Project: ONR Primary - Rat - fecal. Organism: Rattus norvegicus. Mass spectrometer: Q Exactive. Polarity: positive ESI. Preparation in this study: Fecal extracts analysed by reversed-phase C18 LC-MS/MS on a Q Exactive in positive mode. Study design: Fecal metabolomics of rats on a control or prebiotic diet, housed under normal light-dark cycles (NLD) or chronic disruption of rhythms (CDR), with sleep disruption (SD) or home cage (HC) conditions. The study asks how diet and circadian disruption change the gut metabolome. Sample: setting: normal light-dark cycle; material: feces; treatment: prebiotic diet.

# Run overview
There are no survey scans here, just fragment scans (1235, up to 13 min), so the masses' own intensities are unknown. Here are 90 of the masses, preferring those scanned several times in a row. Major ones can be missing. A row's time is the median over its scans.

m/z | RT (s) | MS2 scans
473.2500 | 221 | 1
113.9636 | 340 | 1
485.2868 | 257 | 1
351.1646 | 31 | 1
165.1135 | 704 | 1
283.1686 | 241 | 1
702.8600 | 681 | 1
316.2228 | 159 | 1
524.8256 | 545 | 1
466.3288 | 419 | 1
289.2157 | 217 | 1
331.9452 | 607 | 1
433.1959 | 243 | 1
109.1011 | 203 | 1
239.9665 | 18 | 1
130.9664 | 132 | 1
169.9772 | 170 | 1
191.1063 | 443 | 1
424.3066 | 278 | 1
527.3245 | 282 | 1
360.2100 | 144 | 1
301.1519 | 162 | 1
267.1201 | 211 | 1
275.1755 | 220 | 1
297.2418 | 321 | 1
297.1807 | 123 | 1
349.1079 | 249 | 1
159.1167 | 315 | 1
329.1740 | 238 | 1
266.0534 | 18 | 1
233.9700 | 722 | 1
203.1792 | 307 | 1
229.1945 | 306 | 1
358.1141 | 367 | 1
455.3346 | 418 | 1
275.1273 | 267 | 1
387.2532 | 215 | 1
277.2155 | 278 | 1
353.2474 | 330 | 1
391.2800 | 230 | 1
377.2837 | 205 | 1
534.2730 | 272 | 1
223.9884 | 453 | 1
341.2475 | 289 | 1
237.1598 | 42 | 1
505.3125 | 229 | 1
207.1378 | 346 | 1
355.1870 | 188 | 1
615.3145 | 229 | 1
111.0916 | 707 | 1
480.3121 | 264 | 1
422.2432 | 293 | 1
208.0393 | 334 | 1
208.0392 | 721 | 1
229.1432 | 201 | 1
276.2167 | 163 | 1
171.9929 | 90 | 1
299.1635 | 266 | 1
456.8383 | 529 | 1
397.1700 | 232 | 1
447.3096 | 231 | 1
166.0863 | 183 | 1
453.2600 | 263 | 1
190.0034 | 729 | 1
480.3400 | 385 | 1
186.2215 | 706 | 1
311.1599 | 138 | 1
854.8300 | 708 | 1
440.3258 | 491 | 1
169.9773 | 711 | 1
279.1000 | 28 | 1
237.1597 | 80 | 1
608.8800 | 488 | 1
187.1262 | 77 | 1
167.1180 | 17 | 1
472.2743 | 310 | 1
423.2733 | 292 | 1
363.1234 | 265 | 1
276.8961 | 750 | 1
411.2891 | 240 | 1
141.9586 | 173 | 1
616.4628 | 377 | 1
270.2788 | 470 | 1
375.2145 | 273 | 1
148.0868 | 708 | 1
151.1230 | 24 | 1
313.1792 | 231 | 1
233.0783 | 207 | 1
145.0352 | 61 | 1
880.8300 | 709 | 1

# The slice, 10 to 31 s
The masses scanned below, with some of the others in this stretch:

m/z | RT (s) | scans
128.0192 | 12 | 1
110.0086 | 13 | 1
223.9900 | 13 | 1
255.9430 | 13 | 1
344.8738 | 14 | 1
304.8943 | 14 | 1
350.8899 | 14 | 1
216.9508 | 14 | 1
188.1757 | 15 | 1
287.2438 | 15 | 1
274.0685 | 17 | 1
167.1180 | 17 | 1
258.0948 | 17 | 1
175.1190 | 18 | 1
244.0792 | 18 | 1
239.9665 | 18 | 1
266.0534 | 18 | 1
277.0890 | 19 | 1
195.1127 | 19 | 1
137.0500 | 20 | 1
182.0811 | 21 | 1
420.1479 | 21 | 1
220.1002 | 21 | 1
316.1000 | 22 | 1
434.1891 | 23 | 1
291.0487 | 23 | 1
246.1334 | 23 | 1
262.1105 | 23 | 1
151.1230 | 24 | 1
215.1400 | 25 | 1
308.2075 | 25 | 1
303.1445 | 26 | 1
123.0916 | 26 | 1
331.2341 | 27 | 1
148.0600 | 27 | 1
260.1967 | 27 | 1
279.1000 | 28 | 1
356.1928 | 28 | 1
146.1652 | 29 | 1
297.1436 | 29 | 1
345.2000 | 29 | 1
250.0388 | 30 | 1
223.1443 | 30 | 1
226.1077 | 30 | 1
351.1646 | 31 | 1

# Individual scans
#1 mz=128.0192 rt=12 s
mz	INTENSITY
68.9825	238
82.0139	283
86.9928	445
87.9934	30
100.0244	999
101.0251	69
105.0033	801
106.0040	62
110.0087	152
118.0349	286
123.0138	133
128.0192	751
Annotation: Likely magnesium adduct ion: MgC3H6NO3+.

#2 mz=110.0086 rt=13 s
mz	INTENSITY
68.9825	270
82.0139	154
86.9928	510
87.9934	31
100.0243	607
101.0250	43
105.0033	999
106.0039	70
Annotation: Likely magnesium adduct ion: MgC3H4NO2+.

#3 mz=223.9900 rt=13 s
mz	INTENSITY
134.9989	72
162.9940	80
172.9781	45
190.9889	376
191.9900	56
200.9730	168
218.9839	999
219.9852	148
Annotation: Likely metal adduct ion.

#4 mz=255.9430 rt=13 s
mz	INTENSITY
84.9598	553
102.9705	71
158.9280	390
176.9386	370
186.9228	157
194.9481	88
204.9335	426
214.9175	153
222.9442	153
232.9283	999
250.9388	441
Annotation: Likely inorganic or metal-containing ion.

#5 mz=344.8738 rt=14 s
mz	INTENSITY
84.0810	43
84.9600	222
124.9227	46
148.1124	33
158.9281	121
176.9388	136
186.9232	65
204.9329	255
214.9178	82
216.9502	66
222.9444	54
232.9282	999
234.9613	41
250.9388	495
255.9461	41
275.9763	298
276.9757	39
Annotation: Likely inorganic or metal-containing ion.

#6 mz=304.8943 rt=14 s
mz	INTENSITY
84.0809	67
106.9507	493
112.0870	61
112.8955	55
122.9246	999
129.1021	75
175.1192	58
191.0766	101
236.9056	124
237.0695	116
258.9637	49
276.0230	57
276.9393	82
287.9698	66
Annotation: Likely inorganic or metal-containing ion.

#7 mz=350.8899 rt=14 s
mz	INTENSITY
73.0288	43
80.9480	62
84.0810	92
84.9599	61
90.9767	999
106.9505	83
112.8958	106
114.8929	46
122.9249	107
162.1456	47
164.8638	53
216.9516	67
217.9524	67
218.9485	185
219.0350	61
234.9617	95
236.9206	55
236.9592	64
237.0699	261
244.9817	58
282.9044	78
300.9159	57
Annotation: Likely inorganic or metal-containing ion.

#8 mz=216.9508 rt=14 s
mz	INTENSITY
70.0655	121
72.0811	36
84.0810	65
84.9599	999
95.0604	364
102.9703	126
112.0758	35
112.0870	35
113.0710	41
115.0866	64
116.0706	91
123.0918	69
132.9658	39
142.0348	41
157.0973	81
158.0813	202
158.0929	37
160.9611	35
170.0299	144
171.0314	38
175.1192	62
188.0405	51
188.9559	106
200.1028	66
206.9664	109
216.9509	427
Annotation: Likely inorganic or metal-containing ion. This scan alone may not settle the call.

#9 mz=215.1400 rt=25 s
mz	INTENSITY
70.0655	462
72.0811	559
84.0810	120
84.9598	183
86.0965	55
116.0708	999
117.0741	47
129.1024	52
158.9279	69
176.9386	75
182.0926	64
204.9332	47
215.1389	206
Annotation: [M+H]+ of C10H18N2O3; probably Valylproline, CC(C)C(N)C(=O)N1CCCC1C(=O)O or a near isomer.
Annotated peaks:
- 70.0655: C4H8N+
- 72.0811: C4H10N+
- 84.0810: C5H10N+
- 86.0965: C5H12N+
- 116.0708: C5H10NO2+ (C5H9NO lost)
- 129.1024: C6H13N2O+ (C4H6O2 lost)
- 215.1389: precursor

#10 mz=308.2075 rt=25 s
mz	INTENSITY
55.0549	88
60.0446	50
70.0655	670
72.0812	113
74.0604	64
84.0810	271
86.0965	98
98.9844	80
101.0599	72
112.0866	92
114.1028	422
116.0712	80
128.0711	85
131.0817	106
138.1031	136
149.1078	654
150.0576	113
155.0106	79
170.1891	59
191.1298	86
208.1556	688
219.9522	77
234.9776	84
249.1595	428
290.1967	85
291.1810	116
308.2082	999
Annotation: Precursor loses NH3 to 291.1810, H2O to 290.1967. Candidate ion formulas, none certain: C15H26N5O2+, score 0.85. If right, neutral C15H25N5O2, [M+H]+. Under C15H26N5O2+: peaks explained: 291.1810 C15H23N4O2+, 290.1967 C15H24N5O+, 249.1595 C14H21N2O2+, 208.1556 C10H18N5+, 191.1298 C10H15N4+, 149.1078 C9H13N2+, 138.1031 C7H12N3+, 131.0817 C5H11N2O2+, 128.0711 C6H10NO2+, 116.0712 C5H10NO2+, 114.1028 C5H12N3+, 112.0866 C5H10N3+, 101.0599 C5H9O2+, 86.0965 C5H12N+, 84.0810 C5H10N+, 74.0604 C3H8NO+, 72.0812 C4H10N+, 70.0655 C4H8N+, 60.0446 C2H6NO+, 55.0549 C4H7+.

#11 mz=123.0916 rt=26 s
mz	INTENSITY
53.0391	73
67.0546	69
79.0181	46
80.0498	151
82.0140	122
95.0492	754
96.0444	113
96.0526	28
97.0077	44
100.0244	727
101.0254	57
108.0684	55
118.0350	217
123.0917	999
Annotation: Tentative composition C7H11N2+. This scan alone may not settle the call.

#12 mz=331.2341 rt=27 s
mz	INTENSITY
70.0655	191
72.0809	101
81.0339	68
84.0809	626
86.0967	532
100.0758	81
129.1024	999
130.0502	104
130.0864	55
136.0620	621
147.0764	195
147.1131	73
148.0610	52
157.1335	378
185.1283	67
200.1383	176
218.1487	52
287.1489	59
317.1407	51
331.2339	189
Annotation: [M+H]+ of C15H30N4O4; a weak lead is alanylisoleucyllysine, CCC(C)C(NC(=O)C(C)N)C(=O)NC(CCCCN)C(=O)O or something close to it. Class: Polypeptides.
Annotated peaks:
- 70.0655: C4H8N+
- 72.0809: C4H10N+
- 81.0339: C5H5O+
- 84.0809: C5H10N+
- 86.0967: C5H12N+
- 100.0758: C5H10NO+
- 129.1024: C6H13N2O+
- 130.0502: C5H8NO3+
- 130.0864: C6H12NO2+
- 147.0764: C5H11N2O3+
- 147.1131: C6H15N2O2+
- 148.0610: C5H10NO4+
- 157.1335: C8H17N2O+
- 185.1283: C9H17N2O2+
- 331.2339: precursor

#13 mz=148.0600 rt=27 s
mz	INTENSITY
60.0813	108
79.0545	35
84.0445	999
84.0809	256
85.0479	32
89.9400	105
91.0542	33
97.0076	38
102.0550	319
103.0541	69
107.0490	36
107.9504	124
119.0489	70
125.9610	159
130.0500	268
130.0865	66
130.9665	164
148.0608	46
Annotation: Likely formula C5H9NO4 ([M+H]+, ion C5H10NO4+). This scan alone may not settle the call.
Annotated peaks:
- 60.0813: C3H10N+ (C2O4 lost)
- 84.0445: C4H6NO+ (CH2O2 + H2O lost)
- 102.0550: C4H8NO2+ (CH2O2 lost)
- 130.0500: C5H8NO3+ (H2O lost)
- 148.0608: precursor
Ranked candidates for C5H9NO4 [M+H]+:
- glutamic acid, NC(CCC(=O)O)C(=O)O 32%
- 4-Hydroxyglutamate semialdehyde, NC(CC(O)C=O)C(=O)O 7%
- other 61%

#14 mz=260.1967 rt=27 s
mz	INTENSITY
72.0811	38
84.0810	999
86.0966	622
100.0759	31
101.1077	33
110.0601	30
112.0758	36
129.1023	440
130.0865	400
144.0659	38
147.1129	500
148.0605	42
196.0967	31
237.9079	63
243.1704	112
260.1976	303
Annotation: Likely formula C12H25N3O3 ([M+H]+, ion C12H26N3O3+).
Annotated peaks:
- 84.0810: C5H10N+
- 86.0966: C5H12N+
- 129.1023: C6H13N2O+
- 130.0865: C6H12NO2+
- 147.1129: C6H15N2O2+
- 243.1704: C12H23N2O3+ (NH3 lost)
- 260.1976: precursor
Ranked candidates for C12H25N3O3 [M+H]+:
- isoleucyl-lysine, CCC(C)C(N)C(=O)NC(CCCCN)C(=O)O 20%
- leucyllysine, CC(C)CC(N)C(=O)NC(CCCCN)C(=O)O 12%
- other 68%

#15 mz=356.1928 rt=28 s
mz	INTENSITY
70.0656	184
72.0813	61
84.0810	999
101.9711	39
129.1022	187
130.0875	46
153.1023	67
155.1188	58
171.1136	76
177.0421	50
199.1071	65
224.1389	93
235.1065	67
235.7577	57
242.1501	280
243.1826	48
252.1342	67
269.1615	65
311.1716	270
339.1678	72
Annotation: Tentative composition C15H26N5O5+. Another ion of the same compound would help confirm this.
Annotated peaks:
- 70.0656: C4H8N+
- 72.0813: C4H10N+
- 84.0810: C5H10N+
- 129.1022: C6H13N2O+
- 153.1023: C8H13N2O+
- 155.1188: C8H15N2O+
- 171.1136: C8H15N2O2+
- 199.1071: C9H15N2O3+
- 224.1389: C11H18N3O2+
- 242.1501: C11H20N3O3+
- 243.1826: C11H23N4O2+
- 252.1342: C12H18N3O3+
- 269.1615: C12H21N4O3+ (C3H5NO2 lost)
- 311.1716: C14H23N4O4+ (CH3NO lost)
- 339.1678: C15H23N4O5+ (NH3 lost)

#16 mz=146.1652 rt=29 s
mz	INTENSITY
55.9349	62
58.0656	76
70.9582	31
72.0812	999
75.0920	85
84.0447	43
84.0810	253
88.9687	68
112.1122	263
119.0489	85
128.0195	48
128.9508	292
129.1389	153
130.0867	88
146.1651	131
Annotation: [M+H]+ of C7H19N3, probably spermidine, NCCCCNCCCN.
Annotated peaks:
- 58.0656: C3H8N+ (C4H12N2 lost)
- 72.0812: C4H10N+ (*CCCCN)
- 75.0920: C3H11N2+ (C4H9N lost)
- 129.1389: C7H17N2+ (NH3 lost)
- 146.1651: precursor
Ranked candidates for C7H19N3 [M+H]+:
- spermidine, NCCCCNCCCN 88%
- other 12%

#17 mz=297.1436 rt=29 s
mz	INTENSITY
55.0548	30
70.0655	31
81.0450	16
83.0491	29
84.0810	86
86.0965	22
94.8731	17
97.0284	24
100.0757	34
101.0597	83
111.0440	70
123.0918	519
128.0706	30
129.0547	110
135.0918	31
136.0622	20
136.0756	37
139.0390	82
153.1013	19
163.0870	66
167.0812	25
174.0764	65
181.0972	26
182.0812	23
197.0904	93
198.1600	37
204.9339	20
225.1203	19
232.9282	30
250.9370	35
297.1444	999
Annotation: By mass alone: 174.0764 C7H12NO4+, 139.0390 C7H7O3+, 136.0756 C8H10NO+, 135.0918 C8H11N2+, 129.0547 C6H9O3+, 128.0706 C6H10NO2+, 123.0918 C7H11N2+, 111.0440 C6H7O2+, 101.0597 C5H9O2+, 100.0757 C5H10NO+, 84.0810 C5H10N+, 83.0491 C5H7O+, 70.0655 C4H8N+, 55.0548 C4H7+. Often a marker: 84.0810 (lysine or pipecolate immonium); isomers are possible. Candidate ion formulas, none certain: C14H21N2O5+, score 0.21.

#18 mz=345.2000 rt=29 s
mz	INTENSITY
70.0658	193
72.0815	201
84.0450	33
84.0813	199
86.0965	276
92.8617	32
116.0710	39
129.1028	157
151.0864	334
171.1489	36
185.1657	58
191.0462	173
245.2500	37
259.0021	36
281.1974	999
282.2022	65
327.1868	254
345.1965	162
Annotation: By mass alone: 151.0864 C8H11N2O+, 129.1028 C6H13N2O+, 86.0965 C5H12N+, 84.0813 C5H10N+, 72.0815 C4H10N+, 70.0658 C4H8N+. Often a marker: 86.0965 (leucine or isoleucine immonium), 84.0813 (lysine or pipecolate immonium), 70.0658 (proline immonium); isomers are possible.

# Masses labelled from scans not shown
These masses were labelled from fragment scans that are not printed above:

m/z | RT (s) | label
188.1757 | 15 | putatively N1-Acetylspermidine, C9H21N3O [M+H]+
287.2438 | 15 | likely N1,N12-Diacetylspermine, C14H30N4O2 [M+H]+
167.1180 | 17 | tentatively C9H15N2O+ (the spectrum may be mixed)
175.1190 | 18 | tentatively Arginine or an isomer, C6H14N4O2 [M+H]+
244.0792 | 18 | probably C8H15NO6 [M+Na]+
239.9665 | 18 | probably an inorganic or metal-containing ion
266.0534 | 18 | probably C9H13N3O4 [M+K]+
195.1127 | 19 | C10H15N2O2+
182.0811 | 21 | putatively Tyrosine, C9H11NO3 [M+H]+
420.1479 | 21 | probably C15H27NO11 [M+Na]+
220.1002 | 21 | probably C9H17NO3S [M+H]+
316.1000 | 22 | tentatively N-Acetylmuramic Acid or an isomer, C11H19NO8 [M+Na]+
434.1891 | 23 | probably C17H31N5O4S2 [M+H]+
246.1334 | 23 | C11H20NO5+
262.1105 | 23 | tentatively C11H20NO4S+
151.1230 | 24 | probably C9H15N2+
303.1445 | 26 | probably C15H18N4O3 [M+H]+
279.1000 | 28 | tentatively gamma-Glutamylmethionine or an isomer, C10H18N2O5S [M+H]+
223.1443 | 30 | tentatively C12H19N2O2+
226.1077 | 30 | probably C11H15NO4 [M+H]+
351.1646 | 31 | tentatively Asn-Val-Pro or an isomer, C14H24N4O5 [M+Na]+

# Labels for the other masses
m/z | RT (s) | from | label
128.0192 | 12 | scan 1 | probably a magnesium adduct ion
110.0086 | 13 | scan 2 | probably a magnesium adduct ion
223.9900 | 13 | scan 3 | probably a metal adduct ion
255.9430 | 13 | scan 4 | probably an inorganic or metal-containing ion
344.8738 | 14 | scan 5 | probably an inorganic or metal-containing ion
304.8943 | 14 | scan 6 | probably an inorganic or metal-containing ion
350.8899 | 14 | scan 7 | probably an inorganic or metal-containing ion
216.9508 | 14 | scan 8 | probably an inorganic or metal-containing ion
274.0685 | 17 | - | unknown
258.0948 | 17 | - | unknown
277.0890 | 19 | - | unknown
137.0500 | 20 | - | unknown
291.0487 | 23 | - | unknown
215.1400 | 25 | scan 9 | likely Valylproline or an isomer, C10H18N2O3 [M+H]+
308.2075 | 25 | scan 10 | unknown
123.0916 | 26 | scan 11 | tentatively C7H11N2+
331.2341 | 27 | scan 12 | tentatively alanylisoleucyllysine or an isomer, C15H30N4O4 [M+H]+
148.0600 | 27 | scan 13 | probably C5H9NO4 [M+H]+
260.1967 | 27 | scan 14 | probably C12H25N3O3 [M+H]+
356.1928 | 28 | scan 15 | tentatively C15H26N5O5+
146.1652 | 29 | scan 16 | likely spermidine, C7H19N3 [M+H]+
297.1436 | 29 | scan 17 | unknown
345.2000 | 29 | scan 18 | unknown
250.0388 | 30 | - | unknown